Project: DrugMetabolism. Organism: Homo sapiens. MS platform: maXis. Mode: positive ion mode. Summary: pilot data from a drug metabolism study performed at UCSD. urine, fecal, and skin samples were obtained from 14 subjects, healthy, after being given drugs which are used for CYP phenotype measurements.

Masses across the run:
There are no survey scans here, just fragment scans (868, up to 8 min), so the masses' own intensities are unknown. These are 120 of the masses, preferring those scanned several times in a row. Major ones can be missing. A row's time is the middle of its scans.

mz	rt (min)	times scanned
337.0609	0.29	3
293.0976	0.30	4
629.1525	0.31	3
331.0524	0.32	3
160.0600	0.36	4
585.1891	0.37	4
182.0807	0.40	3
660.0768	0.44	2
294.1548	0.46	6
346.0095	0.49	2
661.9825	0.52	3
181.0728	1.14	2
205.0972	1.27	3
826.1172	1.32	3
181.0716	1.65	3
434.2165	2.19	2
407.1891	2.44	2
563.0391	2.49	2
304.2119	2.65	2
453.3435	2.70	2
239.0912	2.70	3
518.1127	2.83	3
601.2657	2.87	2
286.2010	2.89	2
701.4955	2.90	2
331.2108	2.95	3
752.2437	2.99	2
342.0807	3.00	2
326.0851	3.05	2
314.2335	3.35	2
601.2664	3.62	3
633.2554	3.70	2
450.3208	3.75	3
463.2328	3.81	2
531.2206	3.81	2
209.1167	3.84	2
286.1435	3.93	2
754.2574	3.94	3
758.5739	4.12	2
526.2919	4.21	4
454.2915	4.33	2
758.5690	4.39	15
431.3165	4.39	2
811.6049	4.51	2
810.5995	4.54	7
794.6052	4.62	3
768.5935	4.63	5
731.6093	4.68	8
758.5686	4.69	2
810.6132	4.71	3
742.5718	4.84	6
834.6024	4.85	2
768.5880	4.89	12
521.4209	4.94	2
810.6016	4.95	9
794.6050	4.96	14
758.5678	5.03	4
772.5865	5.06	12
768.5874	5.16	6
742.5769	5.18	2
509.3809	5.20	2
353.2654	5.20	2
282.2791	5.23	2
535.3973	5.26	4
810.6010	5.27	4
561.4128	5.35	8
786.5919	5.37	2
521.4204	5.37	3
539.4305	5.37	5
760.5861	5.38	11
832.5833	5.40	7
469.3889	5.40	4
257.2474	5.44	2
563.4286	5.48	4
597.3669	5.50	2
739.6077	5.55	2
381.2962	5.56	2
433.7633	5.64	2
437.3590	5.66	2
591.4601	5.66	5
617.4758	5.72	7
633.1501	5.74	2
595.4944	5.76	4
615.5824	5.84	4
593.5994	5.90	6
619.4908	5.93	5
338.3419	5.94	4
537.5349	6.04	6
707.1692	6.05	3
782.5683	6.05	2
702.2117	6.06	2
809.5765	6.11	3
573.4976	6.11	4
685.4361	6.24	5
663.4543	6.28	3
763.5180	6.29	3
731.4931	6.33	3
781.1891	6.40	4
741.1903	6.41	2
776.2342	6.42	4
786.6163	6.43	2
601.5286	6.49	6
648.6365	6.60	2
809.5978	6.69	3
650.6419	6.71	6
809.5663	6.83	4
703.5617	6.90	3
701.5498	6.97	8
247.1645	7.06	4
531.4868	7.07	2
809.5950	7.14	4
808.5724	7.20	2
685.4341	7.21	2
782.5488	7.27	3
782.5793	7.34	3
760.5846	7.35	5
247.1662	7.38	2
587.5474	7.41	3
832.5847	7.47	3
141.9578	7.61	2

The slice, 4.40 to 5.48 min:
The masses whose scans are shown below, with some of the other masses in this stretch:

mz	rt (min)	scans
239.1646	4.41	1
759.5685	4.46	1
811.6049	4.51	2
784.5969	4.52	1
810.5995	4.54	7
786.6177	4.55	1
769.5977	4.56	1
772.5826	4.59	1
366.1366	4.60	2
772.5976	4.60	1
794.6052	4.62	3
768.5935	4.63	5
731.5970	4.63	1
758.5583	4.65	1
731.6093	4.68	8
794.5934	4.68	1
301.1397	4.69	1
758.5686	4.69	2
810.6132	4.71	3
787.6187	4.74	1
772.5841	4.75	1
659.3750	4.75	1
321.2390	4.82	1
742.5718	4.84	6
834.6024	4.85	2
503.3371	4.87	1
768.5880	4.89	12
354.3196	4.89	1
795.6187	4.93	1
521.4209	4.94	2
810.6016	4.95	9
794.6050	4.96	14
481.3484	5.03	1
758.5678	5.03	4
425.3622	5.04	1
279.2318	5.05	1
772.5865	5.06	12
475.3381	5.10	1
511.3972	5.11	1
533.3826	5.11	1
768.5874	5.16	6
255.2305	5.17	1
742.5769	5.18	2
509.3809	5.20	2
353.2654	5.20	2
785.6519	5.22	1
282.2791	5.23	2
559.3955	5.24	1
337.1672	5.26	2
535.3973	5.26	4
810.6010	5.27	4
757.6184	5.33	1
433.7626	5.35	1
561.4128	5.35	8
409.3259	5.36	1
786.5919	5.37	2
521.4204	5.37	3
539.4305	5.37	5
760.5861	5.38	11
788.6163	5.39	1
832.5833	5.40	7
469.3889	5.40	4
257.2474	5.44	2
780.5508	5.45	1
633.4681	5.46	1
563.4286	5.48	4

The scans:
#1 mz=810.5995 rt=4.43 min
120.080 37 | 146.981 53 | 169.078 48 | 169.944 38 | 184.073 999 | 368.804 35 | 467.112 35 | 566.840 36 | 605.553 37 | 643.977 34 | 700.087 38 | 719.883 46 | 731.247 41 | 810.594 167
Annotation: Probably PC 38:4, C46H84NO8P, as [M+H]+. Confidence 0.75.
Peaks:
  184.073 = C5H15NO4P+
  810.594 = C46H85NO8P+ (precursor)

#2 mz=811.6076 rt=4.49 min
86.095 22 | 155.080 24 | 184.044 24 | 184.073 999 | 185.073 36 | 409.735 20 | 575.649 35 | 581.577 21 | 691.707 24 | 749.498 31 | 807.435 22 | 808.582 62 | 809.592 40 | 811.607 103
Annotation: A weak lead: PC 38:4, C46H84NO8P, [M+H]+. What was isolated is the M+1 isotope of that ion. Confidence 0.52.

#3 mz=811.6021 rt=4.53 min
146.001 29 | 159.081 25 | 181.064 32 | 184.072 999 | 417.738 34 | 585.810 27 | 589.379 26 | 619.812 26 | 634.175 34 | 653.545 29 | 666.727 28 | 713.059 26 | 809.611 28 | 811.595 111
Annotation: A weak lead: PC 38:4, C46H84NO8P, [M+H]+. What was isolated is the M+1 isotope of that ion. Confidence 0.65.

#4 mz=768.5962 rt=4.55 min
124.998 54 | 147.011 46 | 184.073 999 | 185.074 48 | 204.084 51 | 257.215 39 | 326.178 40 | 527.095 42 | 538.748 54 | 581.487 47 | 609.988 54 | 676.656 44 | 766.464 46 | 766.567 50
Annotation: Likely formula C44H82NO7P ([M+H]+, ion C44H83NO7P+). A better scan would help confirm this. Confidence 0.79.
Peaks:
  124.998 = C2H6O4P+
  581.487 = C32H70O6P+ loss of C12H13NO

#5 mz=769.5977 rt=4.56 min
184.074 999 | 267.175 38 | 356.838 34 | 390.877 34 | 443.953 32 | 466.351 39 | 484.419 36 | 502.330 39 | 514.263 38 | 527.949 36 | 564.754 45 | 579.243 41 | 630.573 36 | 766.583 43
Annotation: A weak lead: PC O-36:4, C44H82NO7P, [M+H]+. What was isolated is the M+1 isotope of that ion. Confidence 0.58.

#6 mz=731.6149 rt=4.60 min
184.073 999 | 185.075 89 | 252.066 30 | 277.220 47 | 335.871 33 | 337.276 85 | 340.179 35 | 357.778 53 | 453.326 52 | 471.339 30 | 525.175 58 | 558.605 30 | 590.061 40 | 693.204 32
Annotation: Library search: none. Candidate ion formulas, none certain: C41H83N2O8+, score 0.10.

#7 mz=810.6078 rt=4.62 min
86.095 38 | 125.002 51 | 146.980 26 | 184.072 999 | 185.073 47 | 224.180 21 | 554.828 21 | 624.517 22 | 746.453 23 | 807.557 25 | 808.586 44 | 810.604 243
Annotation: Tentative composition C46H85NO8P+. Confidence 0.51.
Peaks:
  184.072 = C5H15NO4P+
  810.604 = C46H85NO8P+ (precursor)

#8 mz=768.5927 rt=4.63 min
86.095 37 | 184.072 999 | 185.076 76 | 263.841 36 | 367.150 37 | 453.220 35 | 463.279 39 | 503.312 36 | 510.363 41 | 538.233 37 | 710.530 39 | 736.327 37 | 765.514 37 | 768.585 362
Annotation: Tentative composition C44H83NO7P+. Confidence 0.87. Class: Glycerophospholipids.
Peaks:
  184.072 = C5H15NO4P+
  510.363 = C29H53NO4P+
  768.585 = C44H83NO7P+ (precursor)

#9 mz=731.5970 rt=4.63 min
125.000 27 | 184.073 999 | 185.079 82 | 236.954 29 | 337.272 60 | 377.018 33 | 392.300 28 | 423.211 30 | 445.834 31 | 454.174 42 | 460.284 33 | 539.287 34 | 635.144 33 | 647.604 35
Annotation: Tentative composition C41H84N2O6P+. A better scan would help confirm this. Confidence 0.89.
Peaks:
  184.073 = C5H15NO4P+

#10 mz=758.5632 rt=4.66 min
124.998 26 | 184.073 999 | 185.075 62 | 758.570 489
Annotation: A weak lead: PC 34:2, C42H80NO8P, [M+H]+. Confidence 0.53.

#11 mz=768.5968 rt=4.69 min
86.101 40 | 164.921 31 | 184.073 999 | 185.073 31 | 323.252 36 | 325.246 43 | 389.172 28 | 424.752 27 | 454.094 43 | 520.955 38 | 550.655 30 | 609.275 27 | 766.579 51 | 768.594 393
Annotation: A weak lead: PC O-36:4, C44H82NO7P, [M+H]+. Confidence 0.65.
Peaks:
  325.246 = C16H38O4P+
  768.594 = C44H83NO7P+ (precursor)

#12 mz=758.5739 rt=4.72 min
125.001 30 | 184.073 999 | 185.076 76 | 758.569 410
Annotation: A weak lead: PC 34:2, C42H80NO8P, [M+H]+. Confidence 0.53.
Peaks:
  184.073 = C5H15NO4P+
  758.569 = C42H81NO8P+ (precursor)

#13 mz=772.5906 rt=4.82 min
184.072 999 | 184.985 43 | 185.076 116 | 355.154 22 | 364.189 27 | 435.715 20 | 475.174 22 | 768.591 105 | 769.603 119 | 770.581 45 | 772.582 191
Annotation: Tentative composition C43H83NO8P+. A better scan would help confirm this. Confidence 0.73.
Peaks:
  184.072 = C5H15NO4P+
  184.985 = C3H6O7P+
  772.582 = C43H83NO8P+ (precursor)

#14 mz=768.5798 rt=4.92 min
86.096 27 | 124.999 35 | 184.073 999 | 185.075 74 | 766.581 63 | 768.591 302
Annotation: Ion formula C44H83NO7P+; adduct and structure open. Confidence 0.96. Class: Glycerophospholipids.

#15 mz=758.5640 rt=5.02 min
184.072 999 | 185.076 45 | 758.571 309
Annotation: Probably PC 34:2, C42H80NO8P, as [M+H]+. A better scan would help confirm this. Confidence 0.88.
Peaks:
  184.072 = C5H15NO4P+
  758.571 = C42H81NO8P+ (precursor)

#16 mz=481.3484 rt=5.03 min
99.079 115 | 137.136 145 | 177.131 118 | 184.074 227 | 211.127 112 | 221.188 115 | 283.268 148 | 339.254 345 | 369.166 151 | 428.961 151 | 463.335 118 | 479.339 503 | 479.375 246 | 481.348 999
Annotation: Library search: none. Formula: undetermined. Mass differences fit H2O to 463.335.

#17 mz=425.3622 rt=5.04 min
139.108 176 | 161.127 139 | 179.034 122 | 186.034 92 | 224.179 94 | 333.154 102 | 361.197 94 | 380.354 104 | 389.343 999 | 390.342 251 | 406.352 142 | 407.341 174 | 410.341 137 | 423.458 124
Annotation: Tentative composition C26H49O4+.

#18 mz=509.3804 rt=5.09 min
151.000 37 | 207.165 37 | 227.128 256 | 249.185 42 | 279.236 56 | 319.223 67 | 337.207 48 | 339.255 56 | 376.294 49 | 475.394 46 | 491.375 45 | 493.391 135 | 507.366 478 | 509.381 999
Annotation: Ion formula C30H53O6+; adduct and structure open. A better scan would help confirm this.

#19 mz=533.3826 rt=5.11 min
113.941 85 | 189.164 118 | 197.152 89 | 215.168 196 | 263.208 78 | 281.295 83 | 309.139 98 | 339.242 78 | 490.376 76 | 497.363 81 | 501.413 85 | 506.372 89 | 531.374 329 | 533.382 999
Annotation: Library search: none. Formula: undetermined. Mass differences fit HCN to 506.372, 2 H2O to 497.363, HNCO to 490.376.

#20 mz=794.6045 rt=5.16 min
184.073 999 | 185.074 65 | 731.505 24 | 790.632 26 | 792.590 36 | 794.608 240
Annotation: [M+H]+ of PC O-38:5, C46H84NO7P (rule-based lipid annotation). Sum composition; the individual chains are not resolved.

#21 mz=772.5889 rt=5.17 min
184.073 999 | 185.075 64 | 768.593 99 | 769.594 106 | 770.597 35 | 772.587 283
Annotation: Ion formula C43H83NO8P+; adduct and structure open. Confidence 1.00. Class: Glycerophospholipids.
Peaks:
  184.073 = C5H15NO4P+
  772.587 = C43H83NO8P+ (precursor)

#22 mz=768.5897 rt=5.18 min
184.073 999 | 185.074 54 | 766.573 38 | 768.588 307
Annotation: Level 3: PC O-36:4 | C44H82NO7P | [M+H]+. Sum composition; the individual chains are not resolved.

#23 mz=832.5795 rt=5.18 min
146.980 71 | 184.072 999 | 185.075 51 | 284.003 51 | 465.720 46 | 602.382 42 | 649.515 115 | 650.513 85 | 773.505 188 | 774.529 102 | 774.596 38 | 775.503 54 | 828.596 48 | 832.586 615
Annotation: Ion formula C46H84NNaO8P+; adduct and structure open. Confidence 0.96. Class: Glycerophospholipids. Another ion of the same compound would help confirm this.
Peaks:
  146.980 = C2H5NaO4P+
  773.505 = C43H75NaO8P+ loss of C3H9N
  832.586 = C46H84NNaO8P+ (precursor)

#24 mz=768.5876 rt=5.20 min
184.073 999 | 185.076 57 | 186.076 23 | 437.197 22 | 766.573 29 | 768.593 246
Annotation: ether phosphatidylcholine; PC O-36:4; C44H82NO7P; [M+H]+.

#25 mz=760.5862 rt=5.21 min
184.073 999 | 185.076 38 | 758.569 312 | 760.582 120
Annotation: PC 34:1, C42H82NO8P, [M+H]+; phosphatidylcholine by its class-specific fragments.

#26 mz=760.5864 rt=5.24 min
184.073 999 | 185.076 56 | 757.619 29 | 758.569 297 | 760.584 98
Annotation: Likely formula C42H82NO8P ([M+H]+, ion C42H83NO8P+). Confidence 0.96. Class: Glycerophospholipids.
Peaks:
  184.073 = C5H15NO4P+
  760.584 = C42H83NO8P+ (precursor)

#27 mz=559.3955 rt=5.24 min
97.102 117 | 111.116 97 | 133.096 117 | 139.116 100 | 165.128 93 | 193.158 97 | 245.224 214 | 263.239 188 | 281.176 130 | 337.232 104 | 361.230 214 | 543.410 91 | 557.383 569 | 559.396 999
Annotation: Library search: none. Candidate ion formulas, none certain: C29H55N2O8+, score 0.14. Small ions: 133.096 C5H13N2O2+, 111.116 C8H15+, 97.102 C7H13+.

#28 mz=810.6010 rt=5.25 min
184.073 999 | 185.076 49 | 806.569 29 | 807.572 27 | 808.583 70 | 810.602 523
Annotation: Level 3: PC 38:4 | C46H84NO8P | [M+H]+. Only the total of carbons and double bonds is known.
Peaks:
  184.073 = C5H15NO4P+
  810.602 = C46H85NO8P+ (precursor)

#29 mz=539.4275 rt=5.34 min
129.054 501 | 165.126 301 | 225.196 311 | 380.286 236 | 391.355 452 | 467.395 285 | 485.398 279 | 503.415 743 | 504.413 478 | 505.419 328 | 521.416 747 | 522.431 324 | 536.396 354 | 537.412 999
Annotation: Tentative composition C32H59O6+. A better scan would help confirm this.

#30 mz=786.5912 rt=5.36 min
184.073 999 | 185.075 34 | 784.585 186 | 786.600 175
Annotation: Ion formula C44H85NO8P+; adduct and structure open. Confidence 0.92. Class: Glycerophospholipids. A better scan would help confirm this.
Peaks:
  184.073 = C5H15NO4P+
  786.600 = C44H85NO8P+ (precursor)

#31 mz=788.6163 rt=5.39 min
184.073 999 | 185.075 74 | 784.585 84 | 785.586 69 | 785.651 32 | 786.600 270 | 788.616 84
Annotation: phosphatidylcholine; PC 36:1; C44H86NO8P; [M+H]+. Only the total of carbons and double bonds is known.

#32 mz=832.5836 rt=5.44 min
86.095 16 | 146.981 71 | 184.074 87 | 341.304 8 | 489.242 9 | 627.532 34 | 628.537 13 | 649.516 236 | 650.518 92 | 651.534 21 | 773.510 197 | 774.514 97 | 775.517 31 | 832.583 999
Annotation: Comes out with scan 31, and together they fit one molecule, C44H86NO8P, as [M+H]+ there and [M+2Na-H]+ here. Without that clue: Tentative composition C46H84NNaO8P+. Confidence 0.61. Class: Glycerophospholipids.
Peaks:
  86.095 = C5H12N+
  146.981 = C2H5NaO4P+
  773.510 = C43H75NaO8P+ loss of C3H9N
  832.583 = C46H84NNaO8P+ (precursor)

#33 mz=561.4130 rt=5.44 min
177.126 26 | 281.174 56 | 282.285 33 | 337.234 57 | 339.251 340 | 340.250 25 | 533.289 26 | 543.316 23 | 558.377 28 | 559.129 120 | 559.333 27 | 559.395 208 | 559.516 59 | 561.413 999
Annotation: Likely formula C32H58O6 ([M+Na]+, ion C32H58NaO6+). A better scan would help confirm this. Confidence 0.71.

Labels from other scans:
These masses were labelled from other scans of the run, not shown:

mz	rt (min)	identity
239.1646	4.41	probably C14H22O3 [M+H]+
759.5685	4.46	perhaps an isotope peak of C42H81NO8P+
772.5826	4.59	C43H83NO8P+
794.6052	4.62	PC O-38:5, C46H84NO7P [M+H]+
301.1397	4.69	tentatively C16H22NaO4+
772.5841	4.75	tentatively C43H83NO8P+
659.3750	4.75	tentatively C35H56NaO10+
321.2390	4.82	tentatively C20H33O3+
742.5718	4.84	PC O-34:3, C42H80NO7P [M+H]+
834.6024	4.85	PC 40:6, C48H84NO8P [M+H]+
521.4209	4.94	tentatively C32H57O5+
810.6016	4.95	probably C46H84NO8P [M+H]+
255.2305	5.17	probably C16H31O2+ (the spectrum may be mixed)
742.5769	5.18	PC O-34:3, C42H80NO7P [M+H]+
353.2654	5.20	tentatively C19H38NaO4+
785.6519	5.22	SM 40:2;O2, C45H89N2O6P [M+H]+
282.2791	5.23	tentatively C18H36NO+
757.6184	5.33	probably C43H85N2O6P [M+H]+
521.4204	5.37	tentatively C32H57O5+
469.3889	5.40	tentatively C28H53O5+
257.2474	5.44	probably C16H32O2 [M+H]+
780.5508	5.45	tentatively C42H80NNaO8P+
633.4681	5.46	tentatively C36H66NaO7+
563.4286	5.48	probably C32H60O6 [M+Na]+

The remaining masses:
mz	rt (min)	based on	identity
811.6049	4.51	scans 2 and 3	perhaps an isotope peak of C46H85NO8P+
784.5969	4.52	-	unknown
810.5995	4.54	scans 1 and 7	likely PC 38:4, C46H84NO8P [M+H]+
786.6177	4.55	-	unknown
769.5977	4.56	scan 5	perhaps an isotope peak of C44H83NO7P+
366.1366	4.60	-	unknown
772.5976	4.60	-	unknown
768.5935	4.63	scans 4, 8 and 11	tentatively PC O-36:4, C44H82NO7P [M+H]+
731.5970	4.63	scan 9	tentatively C41H84N2O6P+
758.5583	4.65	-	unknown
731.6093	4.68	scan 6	unknown
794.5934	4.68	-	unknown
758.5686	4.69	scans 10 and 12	tentatively PC 34:2, C42H80NO8P [M+H]+
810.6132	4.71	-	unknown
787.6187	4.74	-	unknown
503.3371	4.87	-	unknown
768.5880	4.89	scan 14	C44H83NO7P+
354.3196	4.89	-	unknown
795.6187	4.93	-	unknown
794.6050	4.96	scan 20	PC O-38:5, C46H84NO7P [M+H]+
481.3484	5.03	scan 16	unknown
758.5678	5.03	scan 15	likely PC 34:2, C42H80NO8P [M+H]+
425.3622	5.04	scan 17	tentatively C26H49O4+
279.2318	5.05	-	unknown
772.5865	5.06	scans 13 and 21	tentatively C43H83NO8P+
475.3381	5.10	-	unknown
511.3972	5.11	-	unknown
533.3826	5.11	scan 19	unknown
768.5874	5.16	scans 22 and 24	PC O-36:4, C44H82NO7P [M+H]+
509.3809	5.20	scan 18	probably C30H53O6+
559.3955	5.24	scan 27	unknown
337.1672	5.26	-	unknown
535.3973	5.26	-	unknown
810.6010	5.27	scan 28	PC 38:4, C46H84NO8P [M+H]+
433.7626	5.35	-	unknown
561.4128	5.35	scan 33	probably C32H58O6 [M+Na]+
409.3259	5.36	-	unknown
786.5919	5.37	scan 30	probably C44H85NO8P+
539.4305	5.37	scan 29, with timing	probably [M+H]+ of the molecule that gives 561.4128 (C32H58O6)
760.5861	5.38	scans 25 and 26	PC 34:1, C42H82NO8P [M+H]+
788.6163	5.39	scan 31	PC 36:1, C44H86NO8P [M+H]+
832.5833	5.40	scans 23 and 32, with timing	probably C46H84NNaO8P+, though it may just be [M+2Na-H]+ of the molecule that gives 788.6163 (PC 36:1)

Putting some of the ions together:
- At 5.35 min, 2 masses probably come from one molecule, C32H58O6: 561.4128 [M+Na]+ and 539.4305 [M+H]+.